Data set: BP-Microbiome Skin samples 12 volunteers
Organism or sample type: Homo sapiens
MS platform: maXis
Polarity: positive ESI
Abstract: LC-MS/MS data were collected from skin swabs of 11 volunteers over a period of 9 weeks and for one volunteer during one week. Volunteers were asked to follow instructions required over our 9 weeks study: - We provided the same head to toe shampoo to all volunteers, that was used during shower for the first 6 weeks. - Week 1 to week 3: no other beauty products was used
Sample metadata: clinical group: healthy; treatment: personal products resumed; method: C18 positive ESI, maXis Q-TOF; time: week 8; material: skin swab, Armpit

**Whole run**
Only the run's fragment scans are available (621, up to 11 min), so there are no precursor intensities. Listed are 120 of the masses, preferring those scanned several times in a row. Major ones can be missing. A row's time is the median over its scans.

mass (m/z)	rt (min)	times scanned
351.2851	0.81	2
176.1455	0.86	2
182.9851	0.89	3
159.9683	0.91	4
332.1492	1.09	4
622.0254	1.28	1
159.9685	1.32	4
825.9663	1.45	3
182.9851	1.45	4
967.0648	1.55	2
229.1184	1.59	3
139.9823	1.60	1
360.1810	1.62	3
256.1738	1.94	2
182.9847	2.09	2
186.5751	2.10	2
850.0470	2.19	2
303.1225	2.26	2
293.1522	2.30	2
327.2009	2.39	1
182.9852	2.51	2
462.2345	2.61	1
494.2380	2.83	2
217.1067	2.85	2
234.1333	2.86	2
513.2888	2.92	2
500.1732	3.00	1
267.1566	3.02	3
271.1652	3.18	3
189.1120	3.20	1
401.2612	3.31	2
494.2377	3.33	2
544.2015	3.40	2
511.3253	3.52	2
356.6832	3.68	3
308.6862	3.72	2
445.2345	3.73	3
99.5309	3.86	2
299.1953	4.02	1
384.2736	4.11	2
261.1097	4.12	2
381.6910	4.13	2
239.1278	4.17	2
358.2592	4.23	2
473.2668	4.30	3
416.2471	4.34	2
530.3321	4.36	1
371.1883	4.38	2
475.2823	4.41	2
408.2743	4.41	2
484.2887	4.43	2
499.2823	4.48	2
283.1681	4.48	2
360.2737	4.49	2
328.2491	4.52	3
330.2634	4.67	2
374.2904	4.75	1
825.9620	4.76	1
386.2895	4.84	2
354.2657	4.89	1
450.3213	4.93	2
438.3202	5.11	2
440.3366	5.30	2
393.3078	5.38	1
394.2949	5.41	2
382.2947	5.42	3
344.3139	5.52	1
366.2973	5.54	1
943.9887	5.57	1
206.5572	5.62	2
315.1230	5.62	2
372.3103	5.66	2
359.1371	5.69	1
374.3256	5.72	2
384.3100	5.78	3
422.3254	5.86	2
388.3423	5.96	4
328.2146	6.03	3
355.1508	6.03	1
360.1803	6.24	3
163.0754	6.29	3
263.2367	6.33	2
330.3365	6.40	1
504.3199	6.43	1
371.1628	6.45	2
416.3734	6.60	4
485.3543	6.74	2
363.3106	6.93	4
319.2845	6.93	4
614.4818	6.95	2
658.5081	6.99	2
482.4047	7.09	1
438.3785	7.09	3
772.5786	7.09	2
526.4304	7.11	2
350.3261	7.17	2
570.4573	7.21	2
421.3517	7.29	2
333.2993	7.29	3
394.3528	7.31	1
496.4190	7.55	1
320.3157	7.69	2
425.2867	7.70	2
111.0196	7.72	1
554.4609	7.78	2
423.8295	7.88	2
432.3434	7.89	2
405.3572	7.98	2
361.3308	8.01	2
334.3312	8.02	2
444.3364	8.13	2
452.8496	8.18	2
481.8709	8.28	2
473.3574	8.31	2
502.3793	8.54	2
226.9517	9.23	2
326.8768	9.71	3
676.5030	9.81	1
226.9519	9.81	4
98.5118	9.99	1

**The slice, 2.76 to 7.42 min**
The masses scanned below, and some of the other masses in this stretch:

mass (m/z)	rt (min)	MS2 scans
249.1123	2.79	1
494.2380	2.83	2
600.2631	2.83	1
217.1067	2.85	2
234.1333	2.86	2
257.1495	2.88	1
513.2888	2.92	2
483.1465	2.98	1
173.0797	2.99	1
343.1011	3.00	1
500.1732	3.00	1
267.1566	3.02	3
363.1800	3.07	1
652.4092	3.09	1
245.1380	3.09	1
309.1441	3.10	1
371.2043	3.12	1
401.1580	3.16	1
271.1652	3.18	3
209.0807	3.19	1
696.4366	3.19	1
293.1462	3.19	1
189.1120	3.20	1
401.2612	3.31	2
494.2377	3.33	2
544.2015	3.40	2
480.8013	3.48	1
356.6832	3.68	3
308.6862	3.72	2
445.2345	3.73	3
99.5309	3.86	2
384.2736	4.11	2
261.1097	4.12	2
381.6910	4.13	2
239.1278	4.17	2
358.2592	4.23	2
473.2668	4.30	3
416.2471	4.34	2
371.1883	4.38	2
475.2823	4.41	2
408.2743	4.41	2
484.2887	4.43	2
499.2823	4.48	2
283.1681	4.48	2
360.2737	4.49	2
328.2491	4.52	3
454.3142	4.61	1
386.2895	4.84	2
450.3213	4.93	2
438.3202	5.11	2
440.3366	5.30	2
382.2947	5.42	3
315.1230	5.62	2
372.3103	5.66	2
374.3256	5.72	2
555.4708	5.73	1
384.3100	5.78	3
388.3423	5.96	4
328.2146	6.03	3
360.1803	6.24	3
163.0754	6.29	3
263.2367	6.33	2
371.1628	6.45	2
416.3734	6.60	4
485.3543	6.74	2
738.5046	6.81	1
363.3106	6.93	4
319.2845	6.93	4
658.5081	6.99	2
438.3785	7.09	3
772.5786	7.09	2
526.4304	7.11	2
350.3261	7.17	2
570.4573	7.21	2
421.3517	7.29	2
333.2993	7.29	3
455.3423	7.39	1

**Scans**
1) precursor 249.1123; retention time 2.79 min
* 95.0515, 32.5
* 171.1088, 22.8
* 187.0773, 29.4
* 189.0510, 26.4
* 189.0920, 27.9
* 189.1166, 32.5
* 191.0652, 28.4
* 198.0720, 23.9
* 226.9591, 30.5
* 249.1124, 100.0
Tentative composition C14H17O4+. A better scan would help confirm this. Much of the strong signal is not assigned to this ion.

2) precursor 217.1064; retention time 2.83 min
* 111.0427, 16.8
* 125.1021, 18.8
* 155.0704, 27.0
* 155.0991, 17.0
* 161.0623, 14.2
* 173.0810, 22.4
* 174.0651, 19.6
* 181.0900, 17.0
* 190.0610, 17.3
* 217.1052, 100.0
The ion is C10H17O5+. A better scan would help confirm this.

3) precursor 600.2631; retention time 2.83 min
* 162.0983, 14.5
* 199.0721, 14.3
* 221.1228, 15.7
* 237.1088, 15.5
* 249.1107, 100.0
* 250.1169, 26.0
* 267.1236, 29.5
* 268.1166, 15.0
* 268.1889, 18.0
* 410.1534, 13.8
Tentatively Lyoniresinol 9'-glucoside, COc1cc(C2c3c(cc(OC)c(O)c3OC)CC(CO)C2COC2OC(CO)C(O)C(O)C2O)cc(OC)c1O or a related isomer (C28H38O13, [M+NH4]+). Likely class: Lignan glycosides.
Peak formulas, by exact mass: 268.1889 = C15H26NO3+; 268.1166 = C13H18NO5+; 267.1236 = C14H19O5+; 249.1107 = C14H17O4+
Possible structures for C28H38O13 [M+NH4]+ (probability): Lyoniresinol 9'-glucoside, COc1cc(C2c3c(cc(OC)c(O)c3OC)CC(CO)C2COC2OC(CO)C(O)C(O)C2O)cc(OC)c1O, p=0.34; 5,5'-Dimethoxylariciresinol 4-O-glucoside, COc1cc(CC2COC(c3cc(OC)c(OC4OC(CO)C(O)C(O)C4O)c(OC)c3)C2CO)cc(OC)c1O, p=0.06; COc1cc(C2c3c(cc(OC)c(OC)c3O)CC(CO)C2COC2OC(CO)C(O)C(O)C2O)cc(OC)c1O, p=0.04; Lyoniresinol 9-glucoside, COc1cc(C2c3c(cc(OC)c(O)c3OC)CC(COC3OC(CO)C(O)C(O)C3O)C2CO)cc(OC)c1O, p=0.04; none of these, p=0.52

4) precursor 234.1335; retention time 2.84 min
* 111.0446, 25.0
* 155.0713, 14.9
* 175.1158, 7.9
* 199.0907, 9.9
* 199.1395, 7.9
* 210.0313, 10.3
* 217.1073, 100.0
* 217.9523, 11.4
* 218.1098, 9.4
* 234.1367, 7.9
[M+NH4]+ of C10H16O5; best candidate, uncertain: Lactone G (AA-DEG), O=C1CCCCC(=O)OCCOCCO1. A better scan would help confirm this.
Peak formulas, by exact mass: 217.1073 = C10H17O5+; 155.0713 = C8H11O3+; 111.0446 = C6H7O2+
Possible structures for C10H16O5 [M+NH4]+ (probability): Lactone G (AA-DEG), O=C1CCCCC(=O)OCCOCCO1, p=0.60; 6-(2-ethenoxyethoxy)-6-oxohexanoic acid, C=COCCOC(=O)CCCCC(=O)O, p=0.03; none of these, p=0.37

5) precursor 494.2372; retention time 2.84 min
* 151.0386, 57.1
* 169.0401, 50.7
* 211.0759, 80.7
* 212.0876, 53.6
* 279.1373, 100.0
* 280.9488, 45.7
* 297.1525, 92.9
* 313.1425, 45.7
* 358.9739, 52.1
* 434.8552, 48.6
Tentative composition C25H36NO9+. A better scan would help confirm this.
Peak formulas, by exact mass: 313.1425 = C19H21O4+; 297.1525 = C12H25O8+; 211.0759 = C14H11O2+; 151.0386 = C8H7O3+

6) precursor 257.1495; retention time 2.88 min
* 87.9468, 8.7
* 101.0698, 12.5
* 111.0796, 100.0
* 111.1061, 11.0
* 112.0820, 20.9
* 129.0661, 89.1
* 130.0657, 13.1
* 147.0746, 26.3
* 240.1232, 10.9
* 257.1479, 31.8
C12H21N2O4+; most likely C12H20N2O4 as [M+H]+. No structure assigned. A better scan would help confirm this.
Peak formulas, by exact mass: 257.1479 = C12H21N2O4+ precursor; 240.1232 = C12H18NO4+; 130.0657 = C9H8N+; 129.0661 = C5H9N2O2+; 111.0796 = C7H11O+; 101.0698 = C4H9N2O+
Possible structures for C12H20N2O4 [M+H]+ (probability): N(2)-[(2E)-3-methylhex-2-enoyl]-glutamine, CCCC(C)=CC(=O)NC(CCC(N)=O)C(=O)O, p=0.12; 5-amino-2-(hept-2-enoylamino)-5-oxopentanoic acid, CCCCC=CC(=O)NC(CCC(N)=O)C(=O)O (in silico), p=0.09; none of these, p=0.79

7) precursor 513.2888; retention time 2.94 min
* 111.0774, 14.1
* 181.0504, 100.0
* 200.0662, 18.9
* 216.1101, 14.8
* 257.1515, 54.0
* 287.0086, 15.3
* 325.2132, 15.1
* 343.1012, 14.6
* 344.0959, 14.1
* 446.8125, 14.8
Elutes with scan 6, and together they fit one molecule, C12H20N2O4, as [M+H]+ there and [2M+H]+ here. So this ion is probably C24H41N4O8+.
Peak formulas, by exact mass: 200.0662 = C7H10N3O4+

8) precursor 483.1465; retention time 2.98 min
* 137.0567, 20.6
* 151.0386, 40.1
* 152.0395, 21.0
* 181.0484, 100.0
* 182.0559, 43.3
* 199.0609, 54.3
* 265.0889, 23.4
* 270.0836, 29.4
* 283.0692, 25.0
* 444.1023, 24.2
Tentative composition C22H27O12+. Another ion of the same compound would help confirm this. Much of the strong signal is not assigned to this ion.

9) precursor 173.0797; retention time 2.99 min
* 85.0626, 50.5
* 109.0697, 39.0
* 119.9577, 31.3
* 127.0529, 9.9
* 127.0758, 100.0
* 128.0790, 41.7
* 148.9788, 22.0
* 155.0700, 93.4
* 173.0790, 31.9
C8H13O4+; most likely C8H12O4 as [M+H]+. No structure assigned. A better scan would help confirm this.
Peak formulas, by exact mass: 173.0790 = C8H13O4+ precursor; 155.0700 = C8H11O3+; 127.0758 = C7H11O2+
Possible structures for C8H12O4 [M+H]+ (probability): 7-methoxy-7-oxohept-4-enoic acid, COC(=O)CC=CCCC(=O)O, p=0.08; 2-[(2S,3R,4R)-2,4-dimethyl-5-oxooxolan-3-yl]acetic acid, CC1OC(=O)C(C)C1CC(=O)O, p=0.03; 3-(5-methyl-2-oxooxolan-3-yl)propanoic acid, CC1CC(CCC(=O)O)C(=O)O1, p=0.03; none of these, p=0.86

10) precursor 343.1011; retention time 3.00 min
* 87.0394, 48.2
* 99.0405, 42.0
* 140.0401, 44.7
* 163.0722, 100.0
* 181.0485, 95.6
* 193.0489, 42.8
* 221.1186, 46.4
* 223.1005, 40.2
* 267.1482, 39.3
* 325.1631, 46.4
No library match. No confident formula. Precursor loses C6H10O5 to 181.0485.

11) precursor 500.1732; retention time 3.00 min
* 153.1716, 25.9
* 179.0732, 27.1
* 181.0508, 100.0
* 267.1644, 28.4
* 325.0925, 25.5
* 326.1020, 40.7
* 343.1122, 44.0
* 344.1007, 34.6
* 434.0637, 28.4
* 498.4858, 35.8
Tentative composition C22H30NO12+. A better scan would help confirm this.

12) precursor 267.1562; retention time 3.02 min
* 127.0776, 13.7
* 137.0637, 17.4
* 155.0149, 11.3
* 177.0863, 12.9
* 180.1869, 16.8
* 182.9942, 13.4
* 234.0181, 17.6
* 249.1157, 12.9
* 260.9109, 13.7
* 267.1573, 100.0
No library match. No confident formula.

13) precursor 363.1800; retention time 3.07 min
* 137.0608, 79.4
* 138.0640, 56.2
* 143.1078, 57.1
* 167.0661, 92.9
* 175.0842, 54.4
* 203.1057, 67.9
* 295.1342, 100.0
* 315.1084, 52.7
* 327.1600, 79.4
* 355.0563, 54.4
The ion is C20H27O6+. Much of the strong signal is not assigned to this ion.

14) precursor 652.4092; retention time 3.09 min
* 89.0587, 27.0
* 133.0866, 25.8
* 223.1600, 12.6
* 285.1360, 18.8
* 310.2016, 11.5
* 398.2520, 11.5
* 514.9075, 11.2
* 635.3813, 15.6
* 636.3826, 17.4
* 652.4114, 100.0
Tentative composition C28H62NO15+.

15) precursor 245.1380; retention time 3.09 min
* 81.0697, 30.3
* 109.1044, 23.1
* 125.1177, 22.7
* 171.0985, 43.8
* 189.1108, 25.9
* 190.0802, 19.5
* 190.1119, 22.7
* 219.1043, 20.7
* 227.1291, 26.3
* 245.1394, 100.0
Tentative composition C12H21O5+.

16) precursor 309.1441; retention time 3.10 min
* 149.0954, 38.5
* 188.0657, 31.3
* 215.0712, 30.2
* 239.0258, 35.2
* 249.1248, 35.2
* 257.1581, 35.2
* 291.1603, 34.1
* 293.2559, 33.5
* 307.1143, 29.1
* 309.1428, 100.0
Tentative composition C15H21N2O5+. A better scan would help confirm this. Much of the strong signal is not assigned to this ion.

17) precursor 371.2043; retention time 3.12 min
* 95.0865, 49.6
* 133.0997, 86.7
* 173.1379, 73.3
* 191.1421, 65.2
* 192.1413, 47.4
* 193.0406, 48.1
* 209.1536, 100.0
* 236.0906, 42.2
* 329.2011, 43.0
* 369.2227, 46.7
Tentative composition C19H31O7+. A better scan would help confirm this. Much of the strong signal is not assigned to this ion.

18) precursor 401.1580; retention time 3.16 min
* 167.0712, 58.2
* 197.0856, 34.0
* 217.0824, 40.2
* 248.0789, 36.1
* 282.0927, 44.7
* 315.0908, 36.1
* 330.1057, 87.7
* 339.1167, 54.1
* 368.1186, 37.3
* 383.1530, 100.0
Tentative composition C22H25O7+. A better scan would help confirm this. Much of the strong signal is not assigned to this ion.

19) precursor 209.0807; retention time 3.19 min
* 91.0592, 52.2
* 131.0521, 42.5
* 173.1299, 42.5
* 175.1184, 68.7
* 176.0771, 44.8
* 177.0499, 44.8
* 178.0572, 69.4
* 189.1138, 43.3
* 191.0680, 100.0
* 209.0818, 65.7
C11H13O4+; most likely C11H12O4 as [M+H]+. No structure assigned. Much of the strong signal is not assigned to this ion.

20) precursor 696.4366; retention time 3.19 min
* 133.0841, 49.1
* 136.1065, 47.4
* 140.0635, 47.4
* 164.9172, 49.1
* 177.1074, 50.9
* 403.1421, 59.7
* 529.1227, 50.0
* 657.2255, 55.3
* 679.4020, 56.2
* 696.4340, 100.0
Tentative composition C30H66NO16+. A better scan would help confirm this. Much of the strong signal is not assigned to this ion.

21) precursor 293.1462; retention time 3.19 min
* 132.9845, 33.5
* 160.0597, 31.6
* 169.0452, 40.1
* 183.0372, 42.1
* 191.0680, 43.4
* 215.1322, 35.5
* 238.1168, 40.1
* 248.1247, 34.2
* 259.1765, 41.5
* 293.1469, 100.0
The ion is C13H22N2NaO4+. Another ion of the same compound would help confirm this.

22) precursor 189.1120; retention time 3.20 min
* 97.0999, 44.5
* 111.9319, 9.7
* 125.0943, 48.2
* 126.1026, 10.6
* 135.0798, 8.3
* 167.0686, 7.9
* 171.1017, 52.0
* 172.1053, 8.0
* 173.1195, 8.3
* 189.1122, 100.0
C9H17O4+; most likely C9H16O4 as [M+H]+. No structure assigned. A better scan would help confirm this.
Peak formulas, by exact mass: 189.1122 = C9H17O4+ precursor; 171.1017 = C9H15O3+; 135.0798 = C9H11O+; 97.0999 = C7H13+
Possible structures for C9H16O4 [M+H]+ (probability): Azelaic acid, O=C(O)CCCCCCCC(=O)O, p=0.36; none of these, p=0.64

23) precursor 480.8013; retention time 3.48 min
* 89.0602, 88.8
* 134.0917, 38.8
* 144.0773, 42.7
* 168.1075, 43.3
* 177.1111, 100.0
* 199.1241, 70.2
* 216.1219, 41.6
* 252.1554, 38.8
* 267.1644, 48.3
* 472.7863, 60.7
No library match. No confident formula. Fragments with one fitting formula: 89.0602 C4H9O2+. Often a marker: 89.0602 (polyethylene glycol unit); isomers are possible.

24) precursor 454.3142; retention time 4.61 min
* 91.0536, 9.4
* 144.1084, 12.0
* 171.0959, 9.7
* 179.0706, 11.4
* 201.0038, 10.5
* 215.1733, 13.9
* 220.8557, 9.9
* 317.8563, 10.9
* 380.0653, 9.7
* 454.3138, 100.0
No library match. No confident formula.

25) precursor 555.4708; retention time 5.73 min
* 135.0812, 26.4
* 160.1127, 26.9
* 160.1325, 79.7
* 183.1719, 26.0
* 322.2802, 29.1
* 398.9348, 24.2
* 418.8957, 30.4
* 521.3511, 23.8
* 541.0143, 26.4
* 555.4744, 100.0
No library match. No confident formula. Fragments with one fitting formula: 160.1127 C11H14N+, 135.0812 C9H11O+.

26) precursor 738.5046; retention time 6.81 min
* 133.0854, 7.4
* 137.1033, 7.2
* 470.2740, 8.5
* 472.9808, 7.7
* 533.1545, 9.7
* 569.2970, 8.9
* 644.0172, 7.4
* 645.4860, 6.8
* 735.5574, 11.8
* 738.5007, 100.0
Tentative composition C39H74NNaO8P+. This spectrum alone may not be enough to confirm it.

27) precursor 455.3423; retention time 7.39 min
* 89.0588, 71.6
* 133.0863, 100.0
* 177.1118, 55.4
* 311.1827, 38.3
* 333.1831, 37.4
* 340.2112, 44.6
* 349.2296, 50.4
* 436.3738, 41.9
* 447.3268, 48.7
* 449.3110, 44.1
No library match. No confident formula. Fragments with one fitting formula: 89.0588 C4H9O2+. Often a marker: 89.0588 (polyethylene glycol unit); isomers are possible.

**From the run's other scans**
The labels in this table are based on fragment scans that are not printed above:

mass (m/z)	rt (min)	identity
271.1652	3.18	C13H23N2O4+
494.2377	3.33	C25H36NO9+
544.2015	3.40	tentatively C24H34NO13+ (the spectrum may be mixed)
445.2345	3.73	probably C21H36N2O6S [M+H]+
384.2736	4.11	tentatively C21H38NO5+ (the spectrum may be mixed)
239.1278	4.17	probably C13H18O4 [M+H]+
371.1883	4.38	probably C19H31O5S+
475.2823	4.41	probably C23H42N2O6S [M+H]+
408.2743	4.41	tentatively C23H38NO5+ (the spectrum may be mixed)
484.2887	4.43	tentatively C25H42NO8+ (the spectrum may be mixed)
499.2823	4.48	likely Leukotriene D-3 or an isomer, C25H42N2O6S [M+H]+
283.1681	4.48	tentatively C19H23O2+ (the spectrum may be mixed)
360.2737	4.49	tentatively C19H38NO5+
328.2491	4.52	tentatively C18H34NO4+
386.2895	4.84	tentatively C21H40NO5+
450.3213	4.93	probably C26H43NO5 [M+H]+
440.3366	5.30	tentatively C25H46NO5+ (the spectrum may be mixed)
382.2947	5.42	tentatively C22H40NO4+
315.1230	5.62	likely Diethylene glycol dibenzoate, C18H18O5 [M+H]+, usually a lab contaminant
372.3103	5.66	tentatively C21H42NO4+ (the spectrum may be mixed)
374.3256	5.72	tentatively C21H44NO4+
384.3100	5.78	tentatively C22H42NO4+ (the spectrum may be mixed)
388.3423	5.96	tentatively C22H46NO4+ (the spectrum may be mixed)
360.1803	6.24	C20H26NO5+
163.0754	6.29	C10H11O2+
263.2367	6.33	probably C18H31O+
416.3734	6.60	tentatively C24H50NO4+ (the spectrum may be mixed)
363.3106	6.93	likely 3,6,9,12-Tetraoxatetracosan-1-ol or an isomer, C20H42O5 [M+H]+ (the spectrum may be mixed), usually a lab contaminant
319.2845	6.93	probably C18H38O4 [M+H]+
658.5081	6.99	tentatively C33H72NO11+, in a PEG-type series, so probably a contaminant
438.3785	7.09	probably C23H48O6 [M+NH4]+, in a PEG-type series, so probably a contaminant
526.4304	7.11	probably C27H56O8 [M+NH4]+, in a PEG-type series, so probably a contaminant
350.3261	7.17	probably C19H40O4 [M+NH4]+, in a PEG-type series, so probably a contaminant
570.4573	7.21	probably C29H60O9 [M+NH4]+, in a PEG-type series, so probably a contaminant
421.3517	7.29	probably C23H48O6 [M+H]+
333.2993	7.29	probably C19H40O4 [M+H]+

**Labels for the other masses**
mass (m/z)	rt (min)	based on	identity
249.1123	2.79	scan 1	tentatively C14H17O4+ (the spectrum may be mixed)
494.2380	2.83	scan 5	tentatively C25H36NO9+
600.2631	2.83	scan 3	tentatively Lyoniresinol 9'-glucoside or an isomer, C28H38O13 [M+NH4]+
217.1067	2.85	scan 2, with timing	probably [M+H]+ of the molecule that gives 234.1333 (tentatively Lactone G (AA-DEG)), usually a lab contaminant
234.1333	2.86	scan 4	tentatively Lactone G (AA-DEG), C10H16O5 [M+NH4]+, usually a lab contaminant
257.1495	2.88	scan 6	probably C12H20N2O4 [M+H]+
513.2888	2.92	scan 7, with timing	probably [2M+H]+ of the molecule that gives 257.1495 (C12H20N2O4)
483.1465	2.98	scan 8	tentatively C22H27O12+ (the spectrum may be mixed)
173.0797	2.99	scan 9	probably C8H12O4 [M+H]+
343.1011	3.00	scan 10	unlabelled
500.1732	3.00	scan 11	tentatively C22H30NO12+
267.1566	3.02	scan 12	unlabelled
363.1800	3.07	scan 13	probably C20H27O6+ (the spectrum may be mixed)
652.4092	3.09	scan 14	tentatively C28H62NO15+
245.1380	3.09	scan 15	tentatively C12H21O5+
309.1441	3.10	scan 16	tentatively C15H21N2O5+ (the spectrum may be mixed)
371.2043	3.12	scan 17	tentatively C19H31O7+ (the spectrum may be mixed)
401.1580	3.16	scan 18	tentatively C22H25O7+ (the spectrum may be mixed)
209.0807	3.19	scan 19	probably C11H12O4 [M+H]+ (the spectrum may be mixed)
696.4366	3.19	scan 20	tentatively C30H66NO16+ (the spectrum may be mixed)
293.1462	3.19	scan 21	probably C13H22N2NaO4+
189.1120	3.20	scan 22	probably C9H16O4 [M+H]+
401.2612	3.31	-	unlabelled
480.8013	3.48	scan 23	unlabelled
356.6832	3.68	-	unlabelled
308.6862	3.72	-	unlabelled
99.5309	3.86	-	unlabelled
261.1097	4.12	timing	probably [M+Na]+ of the molecule that gives 239.1278 (C13H18O4)
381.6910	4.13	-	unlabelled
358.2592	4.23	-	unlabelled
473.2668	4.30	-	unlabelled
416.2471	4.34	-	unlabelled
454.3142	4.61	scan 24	unlabelled
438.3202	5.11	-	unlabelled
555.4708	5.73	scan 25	unlabelled
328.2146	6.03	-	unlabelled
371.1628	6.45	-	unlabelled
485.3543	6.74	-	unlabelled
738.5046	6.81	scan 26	tentatively C39H74NNaO8P+
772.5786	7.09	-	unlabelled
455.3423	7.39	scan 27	unlabelled

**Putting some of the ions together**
- At 2.86 min, 2 masses probably come from one molecule, tentatively Lactone G (AA-DEG) (C10H16O5), usually a lab contaminant: 234.1333 [M+NH4]+ and 217.1067 [M+H]+.
- At 2.88 min, 2 masses probably come from one molecule, C12H20N2O4: 257.1495 [M+H]+ and 513.2888 [2M+H]+.
- At 4.17 min, 2 masses probably come from one molecule, C13H18O4: 239.1278 [M+H]+ and 261.1097 [M+Na]+.